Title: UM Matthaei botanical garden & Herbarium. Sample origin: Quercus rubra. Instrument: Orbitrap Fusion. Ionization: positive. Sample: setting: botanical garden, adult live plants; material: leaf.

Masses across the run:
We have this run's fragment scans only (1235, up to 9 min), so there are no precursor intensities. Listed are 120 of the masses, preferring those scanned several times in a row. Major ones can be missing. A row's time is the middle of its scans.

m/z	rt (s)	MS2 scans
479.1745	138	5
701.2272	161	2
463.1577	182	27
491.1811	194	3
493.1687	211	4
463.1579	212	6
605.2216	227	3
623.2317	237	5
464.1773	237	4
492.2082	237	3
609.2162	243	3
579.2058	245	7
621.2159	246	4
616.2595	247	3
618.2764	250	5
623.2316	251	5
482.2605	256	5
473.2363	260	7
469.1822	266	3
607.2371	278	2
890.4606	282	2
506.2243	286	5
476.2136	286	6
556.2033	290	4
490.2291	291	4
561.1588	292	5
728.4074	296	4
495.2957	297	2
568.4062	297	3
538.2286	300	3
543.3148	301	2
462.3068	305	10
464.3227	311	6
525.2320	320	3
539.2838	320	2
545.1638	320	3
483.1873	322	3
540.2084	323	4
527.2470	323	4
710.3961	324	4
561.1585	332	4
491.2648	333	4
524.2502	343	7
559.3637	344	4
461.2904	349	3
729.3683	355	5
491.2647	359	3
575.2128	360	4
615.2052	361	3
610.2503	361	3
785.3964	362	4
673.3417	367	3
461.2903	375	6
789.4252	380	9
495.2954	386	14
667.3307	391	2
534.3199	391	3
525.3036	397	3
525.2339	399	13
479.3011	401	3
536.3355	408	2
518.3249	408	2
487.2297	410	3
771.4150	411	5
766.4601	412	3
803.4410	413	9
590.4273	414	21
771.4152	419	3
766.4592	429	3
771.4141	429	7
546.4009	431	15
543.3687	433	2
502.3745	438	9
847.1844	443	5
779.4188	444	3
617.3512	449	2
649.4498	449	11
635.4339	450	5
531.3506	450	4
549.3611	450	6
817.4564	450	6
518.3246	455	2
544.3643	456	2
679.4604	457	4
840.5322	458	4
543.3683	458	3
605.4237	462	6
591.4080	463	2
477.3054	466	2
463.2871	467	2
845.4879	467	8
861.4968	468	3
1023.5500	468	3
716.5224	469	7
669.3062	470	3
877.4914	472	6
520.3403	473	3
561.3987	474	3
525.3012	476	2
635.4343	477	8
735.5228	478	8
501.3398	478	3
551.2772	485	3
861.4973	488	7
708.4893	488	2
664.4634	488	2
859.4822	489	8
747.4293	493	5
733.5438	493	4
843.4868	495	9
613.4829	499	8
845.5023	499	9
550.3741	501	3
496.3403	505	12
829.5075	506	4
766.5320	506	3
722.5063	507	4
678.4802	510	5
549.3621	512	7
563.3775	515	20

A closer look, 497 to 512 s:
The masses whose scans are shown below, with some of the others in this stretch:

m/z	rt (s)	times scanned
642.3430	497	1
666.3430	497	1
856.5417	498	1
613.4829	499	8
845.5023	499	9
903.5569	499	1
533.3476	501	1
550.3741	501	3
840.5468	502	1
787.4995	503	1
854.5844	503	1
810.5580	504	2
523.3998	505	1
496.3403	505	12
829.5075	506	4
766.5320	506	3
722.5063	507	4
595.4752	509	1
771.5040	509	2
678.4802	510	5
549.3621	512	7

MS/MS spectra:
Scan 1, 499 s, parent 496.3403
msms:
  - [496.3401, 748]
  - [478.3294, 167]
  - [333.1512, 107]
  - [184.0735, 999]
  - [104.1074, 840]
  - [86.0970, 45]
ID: lysophosphatidylcholine; LPC 16:0; C24H50NO7P; [M+H]+.
Peak assignments:
- 86.0970 = C5H12N+
- 104.1074 = C5H14NO+
- 184.0735 = C5H15NO4P+
- 478.3294 = C24H49NO6P+ (loss of H2O)
- 496.3401 = C24H51NO7P+ (precursor)

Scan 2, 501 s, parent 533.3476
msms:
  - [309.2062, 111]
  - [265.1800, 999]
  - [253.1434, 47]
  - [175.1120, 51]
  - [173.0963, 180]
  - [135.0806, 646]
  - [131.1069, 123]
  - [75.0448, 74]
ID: [M+H]+ of C31H48O7, probably CCCCOCCOCC(O)COc1ccc(C(C)(C)c2ccc(OCC(O)COCCCC)cc2)cc1. (p = 0.74). Likely class: Benzene and substituted derivatives.
Structure candidates for C31H48O7 [M+H]+, most likely first:
- CCCCOCCOCC(O)COc1ccc(C(C)(C)c2ccc(OCC(O)COCCCC)cc2)cc1, p=0.74
- none of these, p=0.26
Peak assignments:
- 75.0448 = C3H7O2+
- 131.1069 = C7H15O2+
- 135.0806 = C9H11O+
- 173.0963 = C12H13O+
- 175.1120 = C12H15O+
- 253.1434 = C14H21O4+
- 265.1800 = C16H25O3+ from *C(C)(C)c1ccc(OCC(O)COCCCC)cc1
- 309.2062 = C18H29O4+ from *C(C)(C)c1ccc(OCC(O)COCCOCCCC)cc1

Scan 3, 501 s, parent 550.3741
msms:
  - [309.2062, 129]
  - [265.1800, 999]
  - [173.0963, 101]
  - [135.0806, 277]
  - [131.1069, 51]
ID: Elutes with scan 2, and the two masses fit one molecule, C31H48O7, as [M+H]+ there and [M+NH4]+ here. Tentatively CCCCOCCOCC(O)COc1ccc(C(C)(C)c2ccc(OCC(O)COCCCC)cc2)cc1 (C31H48O7, [M+NH4]+). (p = 0.65). Likely class: Benzene and substituted derivatives.
Structure candidates for C31H48O7 [M+NH4]+, most likely first:
- CCCCOCCOCC(O)COc1ccc(C(C)(C)c2ccc(OCC(O)COCCCC)cc2)cc1, p=0.65
- CC(C)COCCOCC(O)COc1ccc(C(C)(C)c2ccc(OCC(O)COCC(C)C)cc2)cc1 (in silico), p=0.03
- none of these, p=0.32
Peak assignments:
- 131.1069 = C7H15O2+
- 135.0806 = C9H11O+
- 173.0963 = C12H13O+
- 265.1800 = C16H25O3+
- 309.2062 = C18H29O4+

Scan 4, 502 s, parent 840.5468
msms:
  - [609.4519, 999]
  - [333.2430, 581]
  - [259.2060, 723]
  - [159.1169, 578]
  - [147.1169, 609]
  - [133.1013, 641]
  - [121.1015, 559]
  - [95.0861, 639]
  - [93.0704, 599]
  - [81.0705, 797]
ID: Small ions: 159.1169 C12H15+, 147.1169 C11H15+, 133.1013 C10H13+, 121.1015 C9H13+, 95.0861 C7H11+, 93.0704 C7H9+, 81.0705 C6H9+.

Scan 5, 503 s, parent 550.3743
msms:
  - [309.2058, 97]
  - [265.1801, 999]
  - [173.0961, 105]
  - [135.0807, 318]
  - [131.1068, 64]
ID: Comes out with scan 2, and the two masses fit one molecule, C31H48O7, as [M+H]+ there and [M+NH4]+ here. Tentatively CCCCOCCOCC(O)COc1ccc(C(C)(C)c2ccc(OCC(O)COCCCC)cc2)cc1 (C31H48O7, [M+NH4]+). (p = 0.65). Likely class: Benzene and substituted derivatives.
Structure candidates for C31H48O7 [M+NH4]+, most likely first:
- CCCCOCCOCC(O)COc1ccc(C(C)(C)c2ccc(OCC(O)COCCCC)cc2)cc1, p=0.65
- CC(C)COCCOCC(O)COc1ccc(C(C)(C)c2ccc(OCC(O)COCC(C)C)cc2)cc1 (in silico), p=0.03
- none of these, p=0.32
Peak assignments:
- 131.1068 = C7H15O2+
- 135.0807 = C9H11O+
- 173.0961 = C12H13O+
- 265.1801 = C16H25O3+
- 309.2058 = C18H29O4+

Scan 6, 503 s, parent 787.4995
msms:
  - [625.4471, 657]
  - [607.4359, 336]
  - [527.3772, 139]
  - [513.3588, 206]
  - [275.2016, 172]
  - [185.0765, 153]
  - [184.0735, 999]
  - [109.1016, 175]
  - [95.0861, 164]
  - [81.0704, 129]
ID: Precursor loses C6H10O5 to 625.4471, C6H12O6 to 607.4359. Small ions: 109.1016 C8H13+, 95.0861 C7H11+, 81.0704 C6H9+.

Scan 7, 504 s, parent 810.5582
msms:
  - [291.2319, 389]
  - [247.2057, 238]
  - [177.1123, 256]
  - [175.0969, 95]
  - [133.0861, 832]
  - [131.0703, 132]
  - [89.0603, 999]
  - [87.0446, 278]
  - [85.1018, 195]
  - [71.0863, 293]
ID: [M+NH4]+ of C41H76O14; a weak lead is CCCCCCCCCc1ccc(OCCOCCOCCOCCOCCOCCOCCOCCOCCOCCOCCOCCOCCO)cc1 or something close to it. (p = 0.52).
Structure candidates for C41H76O14 [M+NH4]+, most likely first:
- CCCCCCCCCc1ccc(OCCOCCOCCOCCOCCOCCOCCOCCOCCOCCOCCOCCOCCO)cc1, p=0.23
- CCCCCCC(C)(C)c1ccc(OCCOCCOCCOCCOCCOCCOCCOCCOCCOCCOCCOCCOCCO)cc1, p=0.05
- CCC(C)CCC(CC)c1ccc(OCCOCCOCCOCCOCCOCCOCCOCCOCCOCCOCCOCCOCCO)cc1, p=0.05
- CCCCCC(C)(CC)c1ccc(OCCOCCOCCOCCOCCOCCOCCOCCOCCOCCOCCOCCOCCO)cc1, p=0.03
- none of these, p=0.64
Peak assignments:
- 71.0863 = C5H11+
- 85.1018 = C6H13+
- 87.0446 = C4H7O2+
- 89.0603 = C4H9O2+
- 131.0703 = C6H11O3+
- 133.0861 = C6H13O3+
- 175.0969 = C8H15O4+
- 177.1123 = C8H17O4+
- 247.2057 = C17H27O+
- 291.2319 = C19H31O2+

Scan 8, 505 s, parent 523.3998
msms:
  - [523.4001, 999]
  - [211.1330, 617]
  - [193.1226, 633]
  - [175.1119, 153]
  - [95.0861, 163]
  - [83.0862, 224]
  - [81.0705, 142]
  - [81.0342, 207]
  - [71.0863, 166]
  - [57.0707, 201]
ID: Ion formula C31H55O6+; adduct and structure open. (p = 0.93).
Peak assignments:
- 57.0707 = C4H9+
- 71.0863 = C5H11+
- 81.0342 = C5H5O+
- 81.0705 = C6H9+
- 83.0862 = C6H11+
- 95.0861 = C7H11+
- 175.1119 = C12H15O+
- 193.1226 = C12H17O2+
- 211.1330 = C12H19O3+
- 523.4001 = C31H55O6+ (precursor)

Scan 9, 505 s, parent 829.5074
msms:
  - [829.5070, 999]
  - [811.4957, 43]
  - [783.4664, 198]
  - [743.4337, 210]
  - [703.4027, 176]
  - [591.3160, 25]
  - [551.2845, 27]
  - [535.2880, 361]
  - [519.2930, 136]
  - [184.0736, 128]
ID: Precursor loses H2O to 811.4957, C2H6O to 783.4664.

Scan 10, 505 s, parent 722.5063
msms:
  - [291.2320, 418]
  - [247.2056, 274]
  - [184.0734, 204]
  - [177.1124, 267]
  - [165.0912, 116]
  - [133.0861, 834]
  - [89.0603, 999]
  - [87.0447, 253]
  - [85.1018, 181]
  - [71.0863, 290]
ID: [M+NH4]+ of C37H68O12; a weak lead is CCCCCCCCCc1ccc(OCCOCCOCCOCCOCCOCCOCCOCCOCCOCCOCCO)cc1 or something close to it. (p = 0.52). Likely class: Phenol ethers.
Structure candidates for C37H68O12 [M+NH4]+, most likely first:
- CCCCCCCCCc1ccc(OCCOCCOCCOCCOCCOCCOCCOCCOCCOCCOCCO)cc1, p=0.37
- CCCCCCC(C)(C)c1ccc(OCCOCCOCCOCCOCCOCCOCCOCCOCCOCCOCCO)cc1, p=0.11
- CCC(C)CCC(CC)c1ccc(OCCOCCOCCOCCOCCOCCOCCOCCOCCOCCOCCO)cc1, p=0.06
- none of these, p=0.46
Peak assignments:
- 71.0863 = C5H11+
- 85.1018 = C6H13+
- 87.0447 = C4H7O2+
- 89.0603 = C4H9O2+
- 133.0861 = C6H13O3+
- 165.0912 = C10H13O2+
- 177.1124 = C8H17O4+
- 247.2056 = C17H27O+
- 291.2320 = C19H31O2+

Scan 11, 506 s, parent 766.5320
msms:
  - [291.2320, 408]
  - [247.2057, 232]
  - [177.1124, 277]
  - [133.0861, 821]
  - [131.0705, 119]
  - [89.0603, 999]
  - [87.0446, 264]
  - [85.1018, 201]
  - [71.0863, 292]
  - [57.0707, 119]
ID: [M+NH4]+ of C39H72O13; a weak lead is CCCCCCCCCc1ccc(OCCOCCOCCOCCOCCOCCOCCOCCOCCOCCOCCOCCO)cc1 or something close to it. (p = 0.52).
Structure candidates for C39H72O13 [M+NH4]+, most likely first:
- CCCCCCCCCc1ccc(OCCOCCOCCOCCOCCOCCOCCOCCOCCOCCOCCOCCO)cc1, p=0.33
- CCCCCCC(C)(C)c1ccc(OCCOCCOCCOCCOCCOCCOCCOCCOCCOCCOCCOCCO)cc1, p=0.04
- none of these, p=0.63
Peak assignments:
- 57.0707 = C4H9+
- 71.0863 = C5H11+
- 85.1018 = C6H13+
- 87.0446 = C4H7O2+
- 89.0603 = C4H9O2+
- 131.0705 = C6H11O3+
- 133.0861 = C6H13O3+
- 177.1124 = C8H17O4+
- 247.2057 = C17H27O+
- 291.2320 = C19H31O2+

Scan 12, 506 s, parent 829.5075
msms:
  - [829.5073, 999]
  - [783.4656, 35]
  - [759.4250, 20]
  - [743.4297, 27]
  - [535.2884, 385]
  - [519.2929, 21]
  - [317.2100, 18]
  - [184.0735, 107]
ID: Ion formula probably C45H74NaO12+. (p = 0.85). Likely class: Fatty Acyls.
Peak assignments:
- 519.2929 = C27H44NaO8+
- 783.4656 = C43H68NaO11+ (loss of C2H6O)
- 829.5073 = C45H74NaO12+ (precursor)

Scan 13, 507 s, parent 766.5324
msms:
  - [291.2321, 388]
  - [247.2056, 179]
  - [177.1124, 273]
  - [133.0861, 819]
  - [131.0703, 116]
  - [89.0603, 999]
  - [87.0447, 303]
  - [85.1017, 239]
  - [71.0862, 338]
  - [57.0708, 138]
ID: [M+NH4]+ of C39H72O13; a weak lead is CCCCCCCCCc1ccc(OCCOCCOCCOCCOCCOCCOCCOCCOCCOCCOCCOCCO)cc1 or something close to it. (p = 0.52).
Structure candidates for C39H72O13 [M+NH4]+, most likely first:
- CCCCCCCCCc1ccc(OCCOCCOCCOCCOCCOCCOCCOCCOCCOCCOCCOCCO)cc1, p=0.33
- CCCCCCC(C)(C)c1ccc(OCCOCCOCCOCCOCCOCCOCCOCCOCCOCCOCCOCCO)cc1, p=0.04
- none of these, p=0.63
Peak assignments:
- 57.0708 = C4H9+
- 71.0862 = C5H11+
- 85.1017 = C6H13+
- 87.0447 = C4H7O2+
- 89.0603 = C4H9O2+
- 131.0703 = C6H11O3+
- 133.0861 = C6H13O3+
- 177.1124 = C8H17O4+
- 247.2056 = C17H27O+
- 291.2321 = C19H31O2+

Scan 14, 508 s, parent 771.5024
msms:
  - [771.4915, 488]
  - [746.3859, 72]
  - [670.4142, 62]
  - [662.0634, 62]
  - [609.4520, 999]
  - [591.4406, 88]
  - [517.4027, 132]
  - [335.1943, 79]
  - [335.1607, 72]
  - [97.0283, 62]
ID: Precursor loses C6H10O5 to 609.4520.

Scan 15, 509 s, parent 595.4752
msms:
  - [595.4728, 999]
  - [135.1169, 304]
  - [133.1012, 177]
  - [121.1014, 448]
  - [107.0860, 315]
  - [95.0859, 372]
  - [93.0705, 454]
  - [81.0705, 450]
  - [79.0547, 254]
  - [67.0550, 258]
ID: Ion formula C39H63O4+; adduct and structure open. (p = 1.00). Likely class: Glycerolipids.
Peak assignments:
- 67.0550 = C5H7+
- 79.0547 = C6H7+
- 81.0705 = C6H9+
- 93.0705 = C7H9+
- 95.0859 = C7H11+
- 107.0860 = C8H11+
- 121.1014 = C9H13+
- 133.1012 = C10H13+
- 135.1169 = C10H15+
- 595.4728 = C39H63O4+ (precursor)

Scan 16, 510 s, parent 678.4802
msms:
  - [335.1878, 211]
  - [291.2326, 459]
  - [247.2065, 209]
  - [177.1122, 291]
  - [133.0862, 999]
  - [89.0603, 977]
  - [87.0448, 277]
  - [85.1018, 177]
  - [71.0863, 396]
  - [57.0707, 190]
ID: Ion formula C35H68NO11+; adduct and structure open. (p = 0.99). Likely class: Phenol ethers.
Peak assignments:
- 57.0707 = C4H9+
- 71.0863 = C5H11+
- 85.1018 = C6H13+
- 87.0448 = C4H7O2+
- 89.0603 = C4H9O2+
- 133.0862 = C6H13O3+
- 177.1122 = C8H17O4+
- 247.2065 = C17H27O+
- 291.2326 = C19H31O2+
- 335.1878 = C22H25NO2+•

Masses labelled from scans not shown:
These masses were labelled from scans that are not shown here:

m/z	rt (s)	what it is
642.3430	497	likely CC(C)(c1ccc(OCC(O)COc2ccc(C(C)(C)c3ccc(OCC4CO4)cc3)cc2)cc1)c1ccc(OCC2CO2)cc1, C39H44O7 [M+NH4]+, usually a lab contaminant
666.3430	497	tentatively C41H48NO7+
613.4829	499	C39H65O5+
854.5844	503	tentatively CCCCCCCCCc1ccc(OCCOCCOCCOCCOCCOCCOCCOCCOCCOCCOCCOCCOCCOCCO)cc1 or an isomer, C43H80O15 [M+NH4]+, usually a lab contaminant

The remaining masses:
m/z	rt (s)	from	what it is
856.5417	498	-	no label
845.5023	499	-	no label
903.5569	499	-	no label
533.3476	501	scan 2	likely CCCCOCCOCC(O)COc1ccc(C(C)(C)c2ccc(OCC(O)COCCCC)cc2)cc1, C31H48O7 [M+H]+, usually a lab contaminant
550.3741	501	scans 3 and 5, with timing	probably [M+NH4]+ of the molecule that gives 533.3476 (C31H48O7), usually a lab contaminant
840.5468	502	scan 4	no label
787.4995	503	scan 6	no label
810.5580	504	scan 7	tentatively CCCCCCCCCc1ccc(OCCOCCOCCOCCOCCOCCOCCOCCOCCOCCOCCOCCOCCO)cc1 or an isomer, C41H76O14 [M+NH4]+, usually a lab contaminant
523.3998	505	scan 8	C31H55O6+
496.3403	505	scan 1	LPC 16:0, C24H50NO7P [M+H]+
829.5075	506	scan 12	tentatively C45H74NaO12+
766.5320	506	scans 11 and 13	tentatively CCCCCCCCCc1ccc(OCCOCCOCCOCCOCCOCCOCCOCCOCCOCCOCCOCCO)cc1 or an isomer, C39H72O13 [M+NH4]+, usually a lab contaminant
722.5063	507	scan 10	tentatively CCCCCCCCCc1ccc(OCCOCCOCCOCCOCCOCCOCCOCCOCCOCCOCCO)cc1 or an isomer, C37H68O12 [M+NH4]+, usually a lab contaminant
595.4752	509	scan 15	C39H63O4+
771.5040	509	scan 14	no label
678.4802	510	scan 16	C35H68NO11+
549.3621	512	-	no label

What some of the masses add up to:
- At 501 s, 2 masses probably come from one molecule, likely CCCCOCCOCC(O)COc1ccc(C(C)(C)c2ccc(OCC(O)COCCCC)cc2)cc1 (C31H48O7), usually a lab contaminant: 533.3476 [M+H]+ and 550.3741 [M+NH4]+.